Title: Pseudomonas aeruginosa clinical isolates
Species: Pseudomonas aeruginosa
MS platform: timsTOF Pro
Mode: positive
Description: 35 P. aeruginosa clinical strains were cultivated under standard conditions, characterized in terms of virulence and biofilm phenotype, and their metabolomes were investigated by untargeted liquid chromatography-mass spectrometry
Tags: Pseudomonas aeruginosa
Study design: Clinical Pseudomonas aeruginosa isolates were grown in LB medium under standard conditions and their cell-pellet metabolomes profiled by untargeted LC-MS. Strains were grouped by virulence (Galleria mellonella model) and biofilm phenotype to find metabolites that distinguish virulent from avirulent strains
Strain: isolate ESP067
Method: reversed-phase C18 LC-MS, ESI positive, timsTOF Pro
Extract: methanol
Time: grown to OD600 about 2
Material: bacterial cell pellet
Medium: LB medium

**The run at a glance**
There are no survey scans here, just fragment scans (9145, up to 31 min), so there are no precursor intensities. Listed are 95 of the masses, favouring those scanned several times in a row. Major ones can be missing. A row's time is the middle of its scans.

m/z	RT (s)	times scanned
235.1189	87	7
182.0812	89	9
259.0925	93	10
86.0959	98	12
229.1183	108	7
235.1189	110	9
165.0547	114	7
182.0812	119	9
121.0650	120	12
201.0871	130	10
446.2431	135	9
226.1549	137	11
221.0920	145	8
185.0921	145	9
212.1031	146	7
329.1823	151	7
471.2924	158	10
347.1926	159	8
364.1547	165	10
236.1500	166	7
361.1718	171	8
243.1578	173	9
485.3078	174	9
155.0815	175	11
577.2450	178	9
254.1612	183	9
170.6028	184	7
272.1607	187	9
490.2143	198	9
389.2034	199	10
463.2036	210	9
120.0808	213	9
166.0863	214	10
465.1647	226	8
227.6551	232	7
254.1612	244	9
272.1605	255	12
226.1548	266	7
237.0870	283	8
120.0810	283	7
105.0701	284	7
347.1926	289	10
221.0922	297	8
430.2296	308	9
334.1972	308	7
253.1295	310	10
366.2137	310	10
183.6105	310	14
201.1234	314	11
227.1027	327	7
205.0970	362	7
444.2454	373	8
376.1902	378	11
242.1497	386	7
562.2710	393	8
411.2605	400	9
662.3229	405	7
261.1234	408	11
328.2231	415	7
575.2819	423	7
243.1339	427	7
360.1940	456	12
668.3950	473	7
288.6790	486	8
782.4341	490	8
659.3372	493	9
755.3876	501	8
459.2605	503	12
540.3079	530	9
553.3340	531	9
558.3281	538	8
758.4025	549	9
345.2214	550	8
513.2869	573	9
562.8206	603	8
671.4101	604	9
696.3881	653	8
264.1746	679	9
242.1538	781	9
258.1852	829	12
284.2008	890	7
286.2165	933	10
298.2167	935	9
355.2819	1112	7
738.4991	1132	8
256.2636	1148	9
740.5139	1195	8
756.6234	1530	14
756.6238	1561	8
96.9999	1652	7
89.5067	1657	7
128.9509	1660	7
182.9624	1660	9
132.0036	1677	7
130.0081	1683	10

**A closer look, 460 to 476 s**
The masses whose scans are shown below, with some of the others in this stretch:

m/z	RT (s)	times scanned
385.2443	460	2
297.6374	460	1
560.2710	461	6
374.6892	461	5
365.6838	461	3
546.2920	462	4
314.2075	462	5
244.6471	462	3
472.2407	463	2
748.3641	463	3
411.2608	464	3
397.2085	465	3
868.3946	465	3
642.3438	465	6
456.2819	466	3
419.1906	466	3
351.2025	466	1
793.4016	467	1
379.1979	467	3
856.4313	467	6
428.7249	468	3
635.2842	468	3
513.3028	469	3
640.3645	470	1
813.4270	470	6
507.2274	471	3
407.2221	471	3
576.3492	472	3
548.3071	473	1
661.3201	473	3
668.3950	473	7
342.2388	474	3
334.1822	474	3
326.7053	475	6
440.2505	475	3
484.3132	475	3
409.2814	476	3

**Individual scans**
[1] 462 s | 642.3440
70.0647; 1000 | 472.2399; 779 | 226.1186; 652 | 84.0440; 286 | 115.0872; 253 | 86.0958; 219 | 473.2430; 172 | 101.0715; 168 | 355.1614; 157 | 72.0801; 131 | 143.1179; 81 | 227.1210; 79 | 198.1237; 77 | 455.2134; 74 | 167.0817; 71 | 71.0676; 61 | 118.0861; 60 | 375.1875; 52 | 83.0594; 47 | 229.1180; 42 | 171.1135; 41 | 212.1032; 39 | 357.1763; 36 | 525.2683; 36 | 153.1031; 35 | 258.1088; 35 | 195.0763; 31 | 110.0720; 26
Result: Likely formula C28H47N7O10 ([M+H]+, ion C28H48N7O10+). Confidence 0.96.
Annotated peaks: 472.2399 = C20H34N5O8+; 455.2134 = C20H31N4O8+; 375.1875 = C15H27N4O7+; 229.1180 = C10H17N2O4+; 226.1186 = C10H16N3O3+; 198.1237 = C9H16N3O2+; 171.1135 = C8H15N2O2+; 167.0817 = C8H11N2O2+; 143.1179 = C7H15N2O+; 118.0861 = C5H12NO2+; 115.0872 = C5H11N2O+; 101.0715 = C4H9N2O+; 86.0958 = C5H12N+; 84.0440 = C4H6NO+; 72.0801 = C4H10N+; 70.0647 = C4H8N+

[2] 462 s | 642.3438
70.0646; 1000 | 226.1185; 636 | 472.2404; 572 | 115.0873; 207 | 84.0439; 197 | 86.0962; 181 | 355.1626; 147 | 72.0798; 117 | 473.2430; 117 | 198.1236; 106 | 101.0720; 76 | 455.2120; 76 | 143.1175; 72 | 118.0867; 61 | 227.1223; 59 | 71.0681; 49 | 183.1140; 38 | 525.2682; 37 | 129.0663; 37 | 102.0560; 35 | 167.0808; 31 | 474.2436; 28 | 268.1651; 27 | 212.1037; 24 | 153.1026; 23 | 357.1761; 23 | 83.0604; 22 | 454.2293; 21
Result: Likely formula C28H47N7O10 ([M+H]+, ion C28H48N7O10+). Confidence 0.97.
Annotated peaks: 472.2404 = C20H34N5O8+; 226.1185 = C10H16N3O3+; 198.1236 = C9H16N3O2+; 143.1175 = C7H15N2O+; 118.0867 = C5H12NO2+; 115.0873 = C5H11N2O+; 86.0962 = C5H12N+; 84.0439 = C4H6NO+; 70.0646 = C4H8N+

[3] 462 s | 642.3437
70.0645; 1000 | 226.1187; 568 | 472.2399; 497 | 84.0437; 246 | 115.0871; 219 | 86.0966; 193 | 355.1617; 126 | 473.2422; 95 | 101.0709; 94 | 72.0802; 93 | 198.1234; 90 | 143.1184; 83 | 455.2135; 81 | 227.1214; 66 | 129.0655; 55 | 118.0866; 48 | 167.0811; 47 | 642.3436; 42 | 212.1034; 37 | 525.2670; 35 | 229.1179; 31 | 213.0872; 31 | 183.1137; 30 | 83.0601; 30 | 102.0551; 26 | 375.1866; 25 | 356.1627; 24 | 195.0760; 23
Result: Likely formula C28H47N7O10 ([M+H]+, ion C28H48N7O10+). Confidence 0.97.
Annotated peaks: 642.3436 = C28H48N7O10+ precursor; 472.2399 = C20H34N5O8+; 455.2135 = C20H31N4O8+; 355.1617 = C15H23N4O6+; 226.1187 = C10H16N3O3+; 198.1234 = C9H16N3O2+; 167.0811 = C8H11N2O2+; 143.1184 = C7H15N2O+; 129.0655 = C5H9N2O2+; 118.0866 = C5H12NO2+; 115.0871 = C5H11N2O+; 101.0709 = C4H9N2O+; 86.0966 = C5H12N+; 84.0437 = C4H6NO+; 72.0802 = C4H10N+; 70.0645 = C4H8N+

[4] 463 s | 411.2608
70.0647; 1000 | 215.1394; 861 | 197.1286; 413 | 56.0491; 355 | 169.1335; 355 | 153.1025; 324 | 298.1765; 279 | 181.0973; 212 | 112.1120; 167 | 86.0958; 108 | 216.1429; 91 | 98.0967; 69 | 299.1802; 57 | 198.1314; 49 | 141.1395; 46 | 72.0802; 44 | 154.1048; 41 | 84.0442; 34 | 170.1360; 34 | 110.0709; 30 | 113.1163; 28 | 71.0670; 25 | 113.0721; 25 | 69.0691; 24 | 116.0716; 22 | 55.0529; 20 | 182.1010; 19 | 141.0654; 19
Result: Likely formula C20H34N4O5 ([M+H]+, ion C20H35N4O5+). Confidence 0.97.
Annotated peaks: 298.1765 = C14H24N3O4+; 215.1394 = C10H19N2O3+; 197.1286 = C10H17N2O2+; 181.0973 = C9H13N2O2+; 169.1335 = C9H17N2O+; 153.1025 = C8H13N2O+; 141.1395 = C8H17N2+; 112.1120 = C7H14N+; 98.0967 = C6H12N+; 86.0958 = C5H12N+; 72.0802 = C4H10N+; 70.0647 = C4H8N+; 56.0491 = C3H6N+

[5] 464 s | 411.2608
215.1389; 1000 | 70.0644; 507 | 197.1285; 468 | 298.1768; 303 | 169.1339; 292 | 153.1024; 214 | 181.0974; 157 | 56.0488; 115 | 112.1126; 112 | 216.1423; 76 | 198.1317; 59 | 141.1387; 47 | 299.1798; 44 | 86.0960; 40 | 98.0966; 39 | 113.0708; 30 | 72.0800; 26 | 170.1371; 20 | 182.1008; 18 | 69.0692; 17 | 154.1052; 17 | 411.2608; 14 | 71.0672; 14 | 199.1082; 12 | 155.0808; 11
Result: Likely formula C20H34N4O5 ([M+H]+, ion C20H35N4O5+). Confidence 0.98. Class: Polypeptides.
Annotated peaks: 411.2608 = C20H35N4O5+ precursor; 298.1768 = C14H24N3O4+; 215.1389 = C10H19N2O3+; 197.1285 = C10H17N2O2+; 181.0974 = C9H13N2O2+; 169.1339 = C9H17N2O+; 153.1024 = C8H13N2O+; 141.1387 = C8H17N2+; 112.1126 = C7H14N+; 70.0644 = C4H8N+; 56.0488 = C3H6N+

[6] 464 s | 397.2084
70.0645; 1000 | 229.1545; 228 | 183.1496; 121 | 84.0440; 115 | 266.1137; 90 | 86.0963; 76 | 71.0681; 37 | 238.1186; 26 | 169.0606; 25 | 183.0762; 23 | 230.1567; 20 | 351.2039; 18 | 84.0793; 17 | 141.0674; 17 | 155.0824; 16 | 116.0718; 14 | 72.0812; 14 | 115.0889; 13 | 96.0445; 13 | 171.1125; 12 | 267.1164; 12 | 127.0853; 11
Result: Likely formula C18H28N4O6 ([M+H]+, ion C18H29N4O6+). Confidence 0.90. Class: Polypeptides.
Structure candidates for C18H28N4O6 [M+H]+, most likely first: CCC(C)C(NC(=O)C1CCCN1C(=O)CNC(=O)C1CCC(=O)N1)C(=O)O (in silico), p=0.11; CC(C)CC(NC(=O)C1CCCN1C(=O)CNC(=O)C1CCC(=O)N1)C(=O)O (in silico), p=0.03; other, p=0.86
Annotated peaks: 266.1137 = C12H16N3O4+; 229.1545 = C11H21N2O3+; 183.1496 = C10H19N2O+; 86.0963 = C5H12N+; 84.0440 = C4H6NO+; 70.0645 = C4H8N+

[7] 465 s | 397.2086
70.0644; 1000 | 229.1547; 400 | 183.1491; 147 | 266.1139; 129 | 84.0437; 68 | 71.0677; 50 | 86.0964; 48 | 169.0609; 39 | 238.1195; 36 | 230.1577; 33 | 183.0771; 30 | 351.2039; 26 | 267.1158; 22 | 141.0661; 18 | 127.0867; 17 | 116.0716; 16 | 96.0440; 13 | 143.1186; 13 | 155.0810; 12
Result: Likely formula C18H28N4O6 ([M+H]+, ion C18H29N4O6+). Confidence 0.91. Class: Polypeptides.
Structure candidates for C18H28N4O6 [M+H]+, most likely first: CCC(C)C(NC(=O)C1CCCN1C(=O)CNC(=O)C1CCC(=O)N1)C(=O)O (in silico), p=0.11; CC(C)CC(NC(=O)C1CCCN1C(=O)CNC(=O)C1CCC(=O)N1)C(=O)O (in silico), p=0.03; other, p=0.86
Annotated peaks: 266.1139 = C12H16N3O4+; 229.1547 = C11H21N2O3+; 183.1491 = C10H19N2O+; 86.0964 = C5H12N+; 84.0437 = C4H6NO+; 70.0644 = C4H8N+

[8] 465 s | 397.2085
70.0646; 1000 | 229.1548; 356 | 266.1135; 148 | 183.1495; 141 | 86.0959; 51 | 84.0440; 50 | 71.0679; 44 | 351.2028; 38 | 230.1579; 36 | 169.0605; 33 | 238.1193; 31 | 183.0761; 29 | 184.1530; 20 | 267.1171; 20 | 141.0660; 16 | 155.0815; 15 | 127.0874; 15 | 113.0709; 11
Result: Likely formula C18H28N4O6 ([M+H]+, ion C18H29N4O6+). Confidence 0.91. Class: Polypeptides.
Structure candidates for C18H28N4O6 [M+H]+, most likely first: CCC(C)C(NC(=O)C1CCCN1C(=O)CNC(=O)C1CCC(=O)N1)C(=O)O (in silico), p=0.11; CC(C)CC(NC(=O)C1CCCN1C(=O)CNC(=O)C1CCC(=O)N1)C(=O)O (in silico), p=0.03; other, p=0.86
Annotated peaks: 266.1135 = C12H16N3O4+; 229.1548 = C11H21N2O3+; 183.1495 = C10H19N2O+; 86.0959 = C5H12N+; 84.0440 = C4H6NO+; 70.0646 = C4H8N+

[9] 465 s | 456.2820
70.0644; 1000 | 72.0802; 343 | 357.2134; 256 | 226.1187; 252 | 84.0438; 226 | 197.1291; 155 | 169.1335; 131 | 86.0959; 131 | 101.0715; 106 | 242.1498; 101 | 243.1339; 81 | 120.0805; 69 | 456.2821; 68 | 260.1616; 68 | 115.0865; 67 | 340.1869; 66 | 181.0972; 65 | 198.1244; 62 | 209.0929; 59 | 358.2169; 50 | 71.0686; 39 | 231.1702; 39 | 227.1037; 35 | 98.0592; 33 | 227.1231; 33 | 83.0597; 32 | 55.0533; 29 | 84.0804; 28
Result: Likely formula C21H37N5O6 ([M+H]+, ion C21H38N5O6+). Confidence 0.98.
Annotated peaks: 456.2821 = C21H38N5O6+ precursor; 357.2134 = C16H29N4O5+ (C5H9NO lost); 340.1869 = C16H26N3O5+; 260.1616 = C11H22N3O4+; 243.1339 = C11H19N2O4+; 242.1498 = C11H20N3O3+; 226.1187 = C10H16N3O3+; 209.0929 = C10H13N2O3+; 198.1244 = C9H16N3O2+; 197.1291 = C10H17N2O2+; 181.0972 = C9H13N2O2+; 169.1335 = C9H17N2O+; 120.0805 = C8H10N+; 115.0865 = C5H11N2O+; 101.0715 = C4H9N2O+; 86.0959 = C5H12N+; 84.0438 = C4H6NO+; 72.0802 = C4H10N+; 70.0644 = C4H8N+

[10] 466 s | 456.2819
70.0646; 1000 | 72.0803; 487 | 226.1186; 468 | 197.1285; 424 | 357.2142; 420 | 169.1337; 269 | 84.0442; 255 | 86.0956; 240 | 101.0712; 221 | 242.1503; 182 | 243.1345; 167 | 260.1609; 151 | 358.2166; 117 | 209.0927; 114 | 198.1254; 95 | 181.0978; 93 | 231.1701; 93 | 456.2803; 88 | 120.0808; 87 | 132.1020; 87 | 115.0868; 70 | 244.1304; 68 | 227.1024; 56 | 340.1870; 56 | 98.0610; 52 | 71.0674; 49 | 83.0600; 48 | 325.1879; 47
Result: Likely formula C21H37N5O6 ([M+H]+, ion C21H38N5O6+). Confidence 0.98.
Annotated peaks: 456.2803 = C21H38N5O6+ precursor; 357.2142 = C16H29N4O5+ (C5H9NO lost); 340.1870 = C16H26N3O5+; 325.1879 = C15H25N4O4+; 260.1609 = C11H22N3O4+; 243.1345 = C11H19N2O4+; 242.1503 = C11H20N3O3+; 231.1701 = C11H23N2O3+; 227.1024 = C10H15N2O4+; 226.1186 = C10H16N3O3+; 209.0927 = C10H13N2O3+; 197.1285 = C10H17N2O2+; 181.0978 = C9H13N2O2+; 169.1337 = C9H17N2O+; 132.1020 = C6H14NO2+; 120.0808 = C8H10N+; 115.0868 = C5H11N2O+; 101.0712 = C4H9N2O+; 98.0610 = C5H8NO+; 86.0956 = C5H12N+; 84.0442 = C4H6NO+; 83.0600 = C4H7N2+; 72.0803 = C4H10N+; 70.0646 = C4H8N+

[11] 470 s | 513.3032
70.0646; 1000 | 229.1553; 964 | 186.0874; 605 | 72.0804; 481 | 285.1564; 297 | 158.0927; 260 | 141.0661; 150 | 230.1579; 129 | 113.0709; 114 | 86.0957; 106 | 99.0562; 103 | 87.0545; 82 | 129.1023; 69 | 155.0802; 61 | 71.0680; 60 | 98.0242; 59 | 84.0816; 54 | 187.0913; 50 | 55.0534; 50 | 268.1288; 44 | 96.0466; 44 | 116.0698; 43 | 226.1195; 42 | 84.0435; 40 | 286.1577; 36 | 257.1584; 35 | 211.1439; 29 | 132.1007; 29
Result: Likely formula C23H40N6O7 ([M+H]+, ion C23H41N6O7+). Confidence 0.91.
Structure candidates for C23H40N6O7 [M+H]+, most likely first: CCC(C)C(NC(=O)C1CCCN1C(=O)C(NC(=O)C(C)NC(=O)C(N)CC(N)=O)C(C)C)C(=O)O (in silico), p=0.10; CC(C)CC(NC(=O)C1CCCN1C(=O)C(NC(=O)C(C)NC(=O)C(N)CC(N)=O)C(C)C)C(=O)O (in silico), p=0.04; other, p=0.86
Annotated peaks: 285.1564 = C12H21N4O4+; 268.1288 = C12H18N3O4+; 229.1553 = C11H21N2O3+; 226.1195 = C10H16N3O3+; 186.0874 = C7H12N3O3+; 158.0927 = C6H12N3O2+; 141.0661 = C6H9N2O2+; 129.1023 = C6H13N2O+; 116.0698 = C5H10NO2+; 113.0709 = C5H9N2O+; 99.0562 = C4H7N2O+; 98.0242 = C4H4NO2+; 87.0545 = C3H7N2O+; 86.0957 = C5H12N+; 84.0816 = C5H10N+; 84.0435 = C4H6NO+; 72.0804 = C4H10N+; 70.0646 = C4H8N+; 55.0534 = C4H7+

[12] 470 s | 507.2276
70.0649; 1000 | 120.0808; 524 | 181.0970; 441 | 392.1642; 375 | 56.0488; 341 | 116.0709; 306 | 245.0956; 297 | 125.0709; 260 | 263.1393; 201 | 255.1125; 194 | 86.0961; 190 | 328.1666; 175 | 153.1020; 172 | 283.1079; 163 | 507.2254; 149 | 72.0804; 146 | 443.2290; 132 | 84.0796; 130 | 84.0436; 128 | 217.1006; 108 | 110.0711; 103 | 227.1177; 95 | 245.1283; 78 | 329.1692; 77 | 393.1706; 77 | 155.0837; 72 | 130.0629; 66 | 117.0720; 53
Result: Likely formula C24H34N4O6S ([M+H]+, ion C24H35N4O6S+). Confidence 0.98. Class: Polypeptides.
Structure candidates for C24H34N4O6S [M+H]+, most likely first: CS(=O)CCC(N)C(=O)N1CCCC1C(=O)NC(Cc1ccccc1)C(=O)N1CCCC1C(=O)O (in silico), p=0.19; other, p=0.81
Annotated peaks: 507.2254 = C24H35N4O6S+ precursor; 443.2290 = C23H31N4O5+ (CH4OS lost); 392.1642 = C19H26N3O4S+; 328.1666 = C18H22N3O3+; 263.1393 = C14H19N2O3+; 245.1283 = C14H17N2O2+; 181.0970 = C9H13N2O2+; 153.1020 = C8H13N2O+; 125.0709 = C6H9N2O+; 120.0808 = C8H10N+; 116.0709 = C5H10NO2+; 110.0711 = C5H8N3+; 86.0961 = C5H12N+; 84.0436 = C4H6NO+; 72.0804 = C4H10N+; 70.0649 = C4H8N+; 56.0488 = C3H6N+

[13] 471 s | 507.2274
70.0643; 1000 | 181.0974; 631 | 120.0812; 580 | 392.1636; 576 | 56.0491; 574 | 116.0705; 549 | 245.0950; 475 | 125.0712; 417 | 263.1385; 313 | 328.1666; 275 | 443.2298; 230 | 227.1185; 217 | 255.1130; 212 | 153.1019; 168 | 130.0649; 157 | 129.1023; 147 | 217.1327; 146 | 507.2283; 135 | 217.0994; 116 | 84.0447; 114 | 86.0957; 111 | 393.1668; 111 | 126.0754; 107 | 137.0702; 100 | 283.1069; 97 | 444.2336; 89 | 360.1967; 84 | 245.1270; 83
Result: Likely formula C24H34N4O6S ([M+H]+, ion C24H35N4O6S+). Confidence 0.98. Class: Polypeptides.
Structure candidates for C24H34N4O6S [M+H]+, most likely first: CS(=O)CCC(N)C(=O)N1CCCC1C(=O)NC(Cc1ccccc1)C(=O)N1CCCC1C(=O)O (in silico), p=0.19; other, p=0.81
Annotated peaks: 507.2283 = C24H35N4O6S+ precursor; 443.2298 = C23H31N4O5+ (CH4OS lost); 392.1636 = C19H26N3O4S+; 328.1666 = C18H22N3O3+; 263.1385 = C14H19N2O3+; 245.0950 = C10H17N2O3S+; 227.1185 = C14H15N2O+; 217.1327 = C13H17N2O+; 181.0974 = C9H13N2O2+; 153.1019 = C8H13N2O+; 137.0702 = C7H9N2O+; 130.0649 = C9H8N+; 129.1023 = C6H13N2O+; 125.0712 = C6H9N2O+; 120.0812 = C8H10N+; 116.0705 = C5H10NO2+; 86.0957 = C5H12N+; 84.0447 = C4H6NO+; 70.0643 = C4H8N+; 56.0491 = C3H6N+

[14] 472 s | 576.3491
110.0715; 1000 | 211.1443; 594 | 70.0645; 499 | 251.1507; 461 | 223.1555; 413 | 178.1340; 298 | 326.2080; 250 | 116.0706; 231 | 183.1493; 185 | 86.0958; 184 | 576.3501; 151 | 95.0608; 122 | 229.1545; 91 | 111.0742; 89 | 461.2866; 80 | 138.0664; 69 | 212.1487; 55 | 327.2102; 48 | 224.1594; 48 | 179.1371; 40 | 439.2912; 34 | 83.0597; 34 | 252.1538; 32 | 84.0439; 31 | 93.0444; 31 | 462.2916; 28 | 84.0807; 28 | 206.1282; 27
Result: Likely formula C28H45N7O6 ([M+H]+, ion C28H46N7O6+). Confidence 0.98. Class: Polypeptides.
Annotated peaks: 576.3501 = C28H46N7O6+ precursor; 461.2866 = C23H37N6O4+; 251.1507 = C12H19N4O2+; 229.1545 = C11H21N2O3+; 223.1555 = C11H19N4O+; 211.1443 = C11H19N2O2+; 183.1493 = C10H19N2O+; 178.1340 = C10H16N3+; 138.0664 = C6H8N3O+; 116.0706 = C5H10NO2+; 110.0715 = C5H8N3+; 95.0608 = C5H7N2+; 86.0958 = C5H12N+; 70.0645 = C4H8N+

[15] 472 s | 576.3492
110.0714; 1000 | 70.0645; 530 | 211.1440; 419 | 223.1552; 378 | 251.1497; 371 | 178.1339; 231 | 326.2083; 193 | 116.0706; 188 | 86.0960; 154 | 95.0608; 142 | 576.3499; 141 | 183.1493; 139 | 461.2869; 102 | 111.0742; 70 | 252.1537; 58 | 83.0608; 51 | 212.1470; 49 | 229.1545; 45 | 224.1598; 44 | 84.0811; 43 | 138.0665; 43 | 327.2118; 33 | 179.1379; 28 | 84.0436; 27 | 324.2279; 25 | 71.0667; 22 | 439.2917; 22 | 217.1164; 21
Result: Likely formula C28H45N7O6 ([M+H]+, ion C28H46N7O6+). Confidence 0.98. Class: Polypeptides.
Annotated peaks: 576.3499 = C28H46N7O6+ precursor; 461.2869 = C23H37N6O4+; 229.1545 = C11H21N2O3+; 223.1552 = C11H19N4O+; 211.1440 = C11H19N2O2+; 183.1493 = C10H19N2O+; 178.1339 = C10H16N3+; 138.0665 = C6H8N3O+; 116.0706 = C5H10NO2+; 110.0714 = C5H8N3+; 95.0608 = C5H7N2+; 86.0960 = C5H12N+; 84.0811 = C5H10N+; 83.0608 = C4H7N2+; 70.0645 = C4H8N+

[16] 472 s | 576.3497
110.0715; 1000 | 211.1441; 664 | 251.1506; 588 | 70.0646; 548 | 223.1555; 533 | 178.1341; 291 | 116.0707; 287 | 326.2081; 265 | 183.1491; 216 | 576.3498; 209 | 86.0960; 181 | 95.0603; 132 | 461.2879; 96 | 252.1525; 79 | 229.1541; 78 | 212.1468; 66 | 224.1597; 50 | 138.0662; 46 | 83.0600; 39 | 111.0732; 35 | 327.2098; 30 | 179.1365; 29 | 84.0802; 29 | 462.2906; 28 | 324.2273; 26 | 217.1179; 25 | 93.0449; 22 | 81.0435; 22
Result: Likely formula C28H45N7O6 ([M+H]+, ion C28H46N7O6+). Confidence 0.98. Class: Polypeptides.
Annotated peaks: 576.3498 = C28H46N7O6+ precursor; 461.2879 = C23H37N6O4+; 251.1506 = C12H19N4O2+; 229.1541 = C11H21N2O3+; 223.1555 = C11H19N4O+; 211.1441 = C11H19N2O2+; 183.1491 = C10H19N2O+; 178.1341 = C10H16N3+; 138.0662 = C6H8N3O+; 116.0707 = C5H10NO2+; 110.0715 = C5H8N3+; 95.0603 = C5H7N2+; 86.0960 = C5H12N+; 70.0646 = C4H8N+

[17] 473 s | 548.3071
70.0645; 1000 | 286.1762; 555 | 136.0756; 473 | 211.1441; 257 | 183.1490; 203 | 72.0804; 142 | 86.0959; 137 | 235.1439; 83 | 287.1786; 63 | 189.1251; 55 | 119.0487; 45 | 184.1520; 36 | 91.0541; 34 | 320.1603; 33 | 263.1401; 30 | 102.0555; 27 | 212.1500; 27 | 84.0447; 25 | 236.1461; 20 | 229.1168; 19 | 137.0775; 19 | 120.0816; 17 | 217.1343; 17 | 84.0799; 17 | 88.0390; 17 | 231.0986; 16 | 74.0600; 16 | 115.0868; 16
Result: Likely formula C27H41N5O7 ([M+H]+, ion C27H42N5O7+). Confidence 0.97.
Structure candidates for C27H41N5O7 [M+H]+, most likely first: CC(C)CC(NC(=O)C1CCCN1C(=O)C(NC(=O)C(N)Cc1ccc(O)cc1)C(C)C)C(=O)NCC(=O)O (in silico), p=0.07; CCC(C)C(NC(=O)C1CCCN1C(=O)C(NC(=O)C(N)Cc1ccc(O)cc1)C(C)C)C(=O)NCC(=O)O (in silico), p=0.04; other, p=0.89
Annotated peaks: 286.1762 = C13H24N3O4+; 235.1439 = C13H19N2O2+; 211.1441 = C11H19N2O2+; 183.1490 = C10H19N2O+; 136.0756 = C8H10NO+; 119.0487 = C8H7O+; 86.0959 = C5H12N+; 72.0804 = C4H10N+; 70.0645 = C4H8N+

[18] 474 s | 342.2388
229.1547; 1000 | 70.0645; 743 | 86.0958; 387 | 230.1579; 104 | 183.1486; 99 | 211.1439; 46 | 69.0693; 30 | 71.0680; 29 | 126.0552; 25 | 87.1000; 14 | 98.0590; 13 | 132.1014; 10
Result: diprotin A, C17H31N3O4, [M+H]+, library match (level 2). SMILES C1CCN(C(=O)C(N)C(C)CC)C1C(=O)NC(C(=O)O)C(C)CC Regioisomers cannot be ruled out by MS2.
Annotated peaks: 229.1547 = C11H21N2O3+; 211.1439 = C11H19N2O2+; 183.1486 = C10H19N2O+; 132.1014 = C6H14NO2+; 126.0552 = C6H8NO2+; 86.0958 = C5H12N+; 70.0645 = C4H8N+; 69.0693 = C5H9+

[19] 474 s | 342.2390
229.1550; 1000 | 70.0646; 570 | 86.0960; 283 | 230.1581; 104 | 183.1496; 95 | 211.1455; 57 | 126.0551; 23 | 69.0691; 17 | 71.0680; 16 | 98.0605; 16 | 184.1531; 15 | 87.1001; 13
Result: C17H31N3O4, seen as [M+H]+. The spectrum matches diprotin A, CCC(C)C(N)C(=O)N1CCCC1C(=O)NC(C(=O)O)C(C)CC (MSI level 2). Regioisomers cannot be ruled out by MS2. Class: Carboxylic acids and derivatives.
Annotated peaks: 229.1550 = C11H21N2O3+; 183.1496 = C10H19N2O+; 126.0551 = C6H8NO2+; 98.0605 = C5H8NO+; 86.0960 = C5H12N+; 70.0646 = C4H8N+; 69.0691 = C5H9+

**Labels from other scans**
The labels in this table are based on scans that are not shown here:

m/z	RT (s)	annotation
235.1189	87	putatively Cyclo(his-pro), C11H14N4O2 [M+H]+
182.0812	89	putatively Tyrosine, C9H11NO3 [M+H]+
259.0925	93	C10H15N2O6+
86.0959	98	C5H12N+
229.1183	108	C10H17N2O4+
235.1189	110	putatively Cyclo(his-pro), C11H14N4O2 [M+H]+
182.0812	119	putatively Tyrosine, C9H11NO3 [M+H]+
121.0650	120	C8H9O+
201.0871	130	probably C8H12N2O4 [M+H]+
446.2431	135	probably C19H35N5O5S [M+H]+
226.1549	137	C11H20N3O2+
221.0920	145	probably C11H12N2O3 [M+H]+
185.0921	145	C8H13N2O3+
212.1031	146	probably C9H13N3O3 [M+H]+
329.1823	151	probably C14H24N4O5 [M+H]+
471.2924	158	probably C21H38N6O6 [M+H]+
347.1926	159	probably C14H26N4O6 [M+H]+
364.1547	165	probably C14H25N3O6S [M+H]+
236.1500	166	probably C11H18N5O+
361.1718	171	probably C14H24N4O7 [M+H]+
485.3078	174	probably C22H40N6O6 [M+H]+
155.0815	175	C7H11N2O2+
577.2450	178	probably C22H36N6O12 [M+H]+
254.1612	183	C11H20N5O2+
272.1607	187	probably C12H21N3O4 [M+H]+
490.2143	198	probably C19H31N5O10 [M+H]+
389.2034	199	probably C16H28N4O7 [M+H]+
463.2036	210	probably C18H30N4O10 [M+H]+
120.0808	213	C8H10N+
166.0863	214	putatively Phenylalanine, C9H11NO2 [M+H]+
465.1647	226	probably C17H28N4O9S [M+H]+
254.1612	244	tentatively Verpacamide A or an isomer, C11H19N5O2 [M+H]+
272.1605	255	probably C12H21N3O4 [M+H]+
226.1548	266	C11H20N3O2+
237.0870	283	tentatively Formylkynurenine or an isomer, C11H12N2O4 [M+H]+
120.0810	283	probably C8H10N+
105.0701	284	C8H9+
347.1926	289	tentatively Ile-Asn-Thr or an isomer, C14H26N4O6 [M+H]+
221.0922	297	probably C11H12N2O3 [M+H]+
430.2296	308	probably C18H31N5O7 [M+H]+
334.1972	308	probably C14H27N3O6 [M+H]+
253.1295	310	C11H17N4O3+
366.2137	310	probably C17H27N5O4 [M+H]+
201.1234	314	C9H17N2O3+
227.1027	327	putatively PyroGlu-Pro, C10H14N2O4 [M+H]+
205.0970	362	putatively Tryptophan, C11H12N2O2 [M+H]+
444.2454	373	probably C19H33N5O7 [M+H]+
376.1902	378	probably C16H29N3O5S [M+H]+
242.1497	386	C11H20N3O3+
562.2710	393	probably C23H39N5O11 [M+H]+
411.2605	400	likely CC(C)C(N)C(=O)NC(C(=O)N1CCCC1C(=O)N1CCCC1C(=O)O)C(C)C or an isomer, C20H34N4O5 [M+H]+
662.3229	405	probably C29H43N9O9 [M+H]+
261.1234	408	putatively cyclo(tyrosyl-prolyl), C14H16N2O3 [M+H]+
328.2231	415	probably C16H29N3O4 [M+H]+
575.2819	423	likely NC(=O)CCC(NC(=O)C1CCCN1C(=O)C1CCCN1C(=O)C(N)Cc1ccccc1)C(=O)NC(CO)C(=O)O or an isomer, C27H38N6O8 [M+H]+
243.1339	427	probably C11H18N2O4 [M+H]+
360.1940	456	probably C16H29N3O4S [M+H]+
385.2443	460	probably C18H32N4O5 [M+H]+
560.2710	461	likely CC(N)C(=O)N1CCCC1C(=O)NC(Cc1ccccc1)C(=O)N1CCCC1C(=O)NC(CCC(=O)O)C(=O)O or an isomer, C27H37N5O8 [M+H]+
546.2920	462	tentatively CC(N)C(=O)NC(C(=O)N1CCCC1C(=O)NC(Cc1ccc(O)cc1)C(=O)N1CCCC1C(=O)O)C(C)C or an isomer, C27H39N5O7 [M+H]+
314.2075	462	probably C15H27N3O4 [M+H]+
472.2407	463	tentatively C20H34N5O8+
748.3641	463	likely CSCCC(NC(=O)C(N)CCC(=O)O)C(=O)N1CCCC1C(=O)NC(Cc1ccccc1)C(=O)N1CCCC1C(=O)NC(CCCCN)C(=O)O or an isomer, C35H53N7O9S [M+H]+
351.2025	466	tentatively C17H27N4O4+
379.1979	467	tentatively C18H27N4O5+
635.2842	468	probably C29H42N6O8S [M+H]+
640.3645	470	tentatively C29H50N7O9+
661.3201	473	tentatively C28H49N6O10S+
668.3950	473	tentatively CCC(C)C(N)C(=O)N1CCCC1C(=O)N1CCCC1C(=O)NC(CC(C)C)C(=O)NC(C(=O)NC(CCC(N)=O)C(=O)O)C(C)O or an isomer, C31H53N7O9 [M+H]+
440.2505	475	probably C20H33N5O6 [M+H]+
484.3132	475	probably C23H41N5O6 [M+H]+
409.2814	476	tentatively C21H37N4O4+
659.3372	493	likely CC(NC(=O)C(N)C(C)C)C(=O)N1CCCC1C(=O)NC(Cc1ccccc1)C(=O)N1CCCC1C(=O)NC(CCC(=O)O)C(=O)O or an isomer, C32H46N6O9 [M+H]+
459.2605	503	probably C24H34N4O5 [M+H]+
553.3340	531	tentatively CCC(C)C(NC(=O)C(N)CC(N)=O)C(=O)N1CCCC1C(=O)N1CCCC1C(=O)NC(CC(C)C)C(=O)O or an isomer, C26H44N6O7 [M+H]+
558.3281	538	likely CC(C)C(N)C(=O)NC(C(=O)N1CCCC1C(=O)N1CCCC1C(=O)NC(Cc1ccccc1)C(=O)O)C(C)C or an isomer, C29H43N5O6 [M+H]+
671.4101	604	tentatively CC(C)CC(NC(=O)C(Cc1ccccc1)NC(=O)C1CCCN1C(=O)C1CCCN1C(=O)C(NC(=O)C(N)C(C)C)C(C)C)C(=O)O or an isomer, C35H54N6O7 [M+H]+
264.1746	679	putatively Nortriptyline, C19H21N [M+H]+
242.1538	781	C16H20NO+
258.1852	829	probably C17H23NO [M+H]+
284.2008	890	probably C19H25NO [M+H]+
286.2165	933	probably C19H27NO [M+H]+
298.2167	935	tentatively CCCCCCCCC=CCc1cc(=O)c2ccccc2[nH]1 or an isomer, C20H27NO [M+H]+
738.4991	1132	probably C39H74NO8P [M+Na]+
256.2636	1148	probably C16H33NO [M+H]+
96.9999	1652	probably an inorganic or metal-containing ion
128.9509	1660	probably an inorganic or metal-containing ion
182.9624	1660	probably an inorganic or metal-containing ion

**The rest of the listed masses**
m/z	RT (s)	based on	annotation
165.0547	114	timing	probably [M+H-NH3]+ of the molecule that gives 182.0812 (putatively Tyrosine)
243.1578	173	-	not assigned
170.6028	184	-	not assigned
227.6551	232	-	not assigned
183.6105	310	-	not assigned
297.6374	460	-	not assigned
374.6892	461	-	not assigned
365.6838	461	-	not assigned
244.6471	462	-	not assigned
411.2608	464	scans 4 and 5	probably C20H34N4O5 [M+H]+
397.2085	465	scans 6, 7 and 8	probably C18H28N4O6 [M+H]+
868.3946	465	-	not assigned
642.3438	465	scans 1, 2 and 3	probably C28H47N7O10 [M+H]+
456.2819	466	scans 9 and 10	probably C21H37N5O6 [M+H]+
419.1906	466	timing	probably [M+Na]+ of the molecule that gives 397.2085 (C18H28N4O6)
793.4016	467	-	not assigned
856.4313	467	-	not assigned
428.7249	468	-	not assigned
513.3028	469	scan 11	probably C23H40N6O7 [M+H]+
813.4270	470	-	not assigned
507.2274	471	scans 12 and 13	probably C24H34N4O6S [M+H]+
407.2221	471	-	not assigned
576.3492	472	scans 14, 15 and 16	probably C28H45N7O6 [M+H]+
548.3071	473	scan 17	probably C27H41N5O7 [M+H]+
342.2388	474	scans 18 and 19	putatively diprotin A or an isomer, C17H31N3O4 [M+H]+
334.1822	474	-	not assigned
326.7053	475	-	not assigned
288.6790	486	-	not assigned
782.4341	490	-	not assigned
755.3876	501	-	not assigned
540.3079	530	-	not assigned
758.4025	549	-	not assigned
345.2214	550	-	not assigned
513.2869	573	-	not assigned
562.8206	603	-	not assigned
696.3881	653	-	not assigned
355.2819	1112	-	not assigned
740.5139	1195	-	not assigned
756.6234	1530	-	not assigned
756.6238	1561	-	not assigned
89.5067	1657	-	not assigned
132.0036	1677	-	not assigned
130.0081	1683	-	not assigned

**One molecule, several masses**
- At 119 s, 2 masses probably come from one molecule, putatively Tyrosine (C9H11NO3): 182.0812 [M+H]+ and 165.0547 [M+H-NH3]+.
- At 465 s, 2 masses probably come from one molecule, C18H28N4O6: 397.2085 [M+H]+ and 419.1906 [M+Na]+.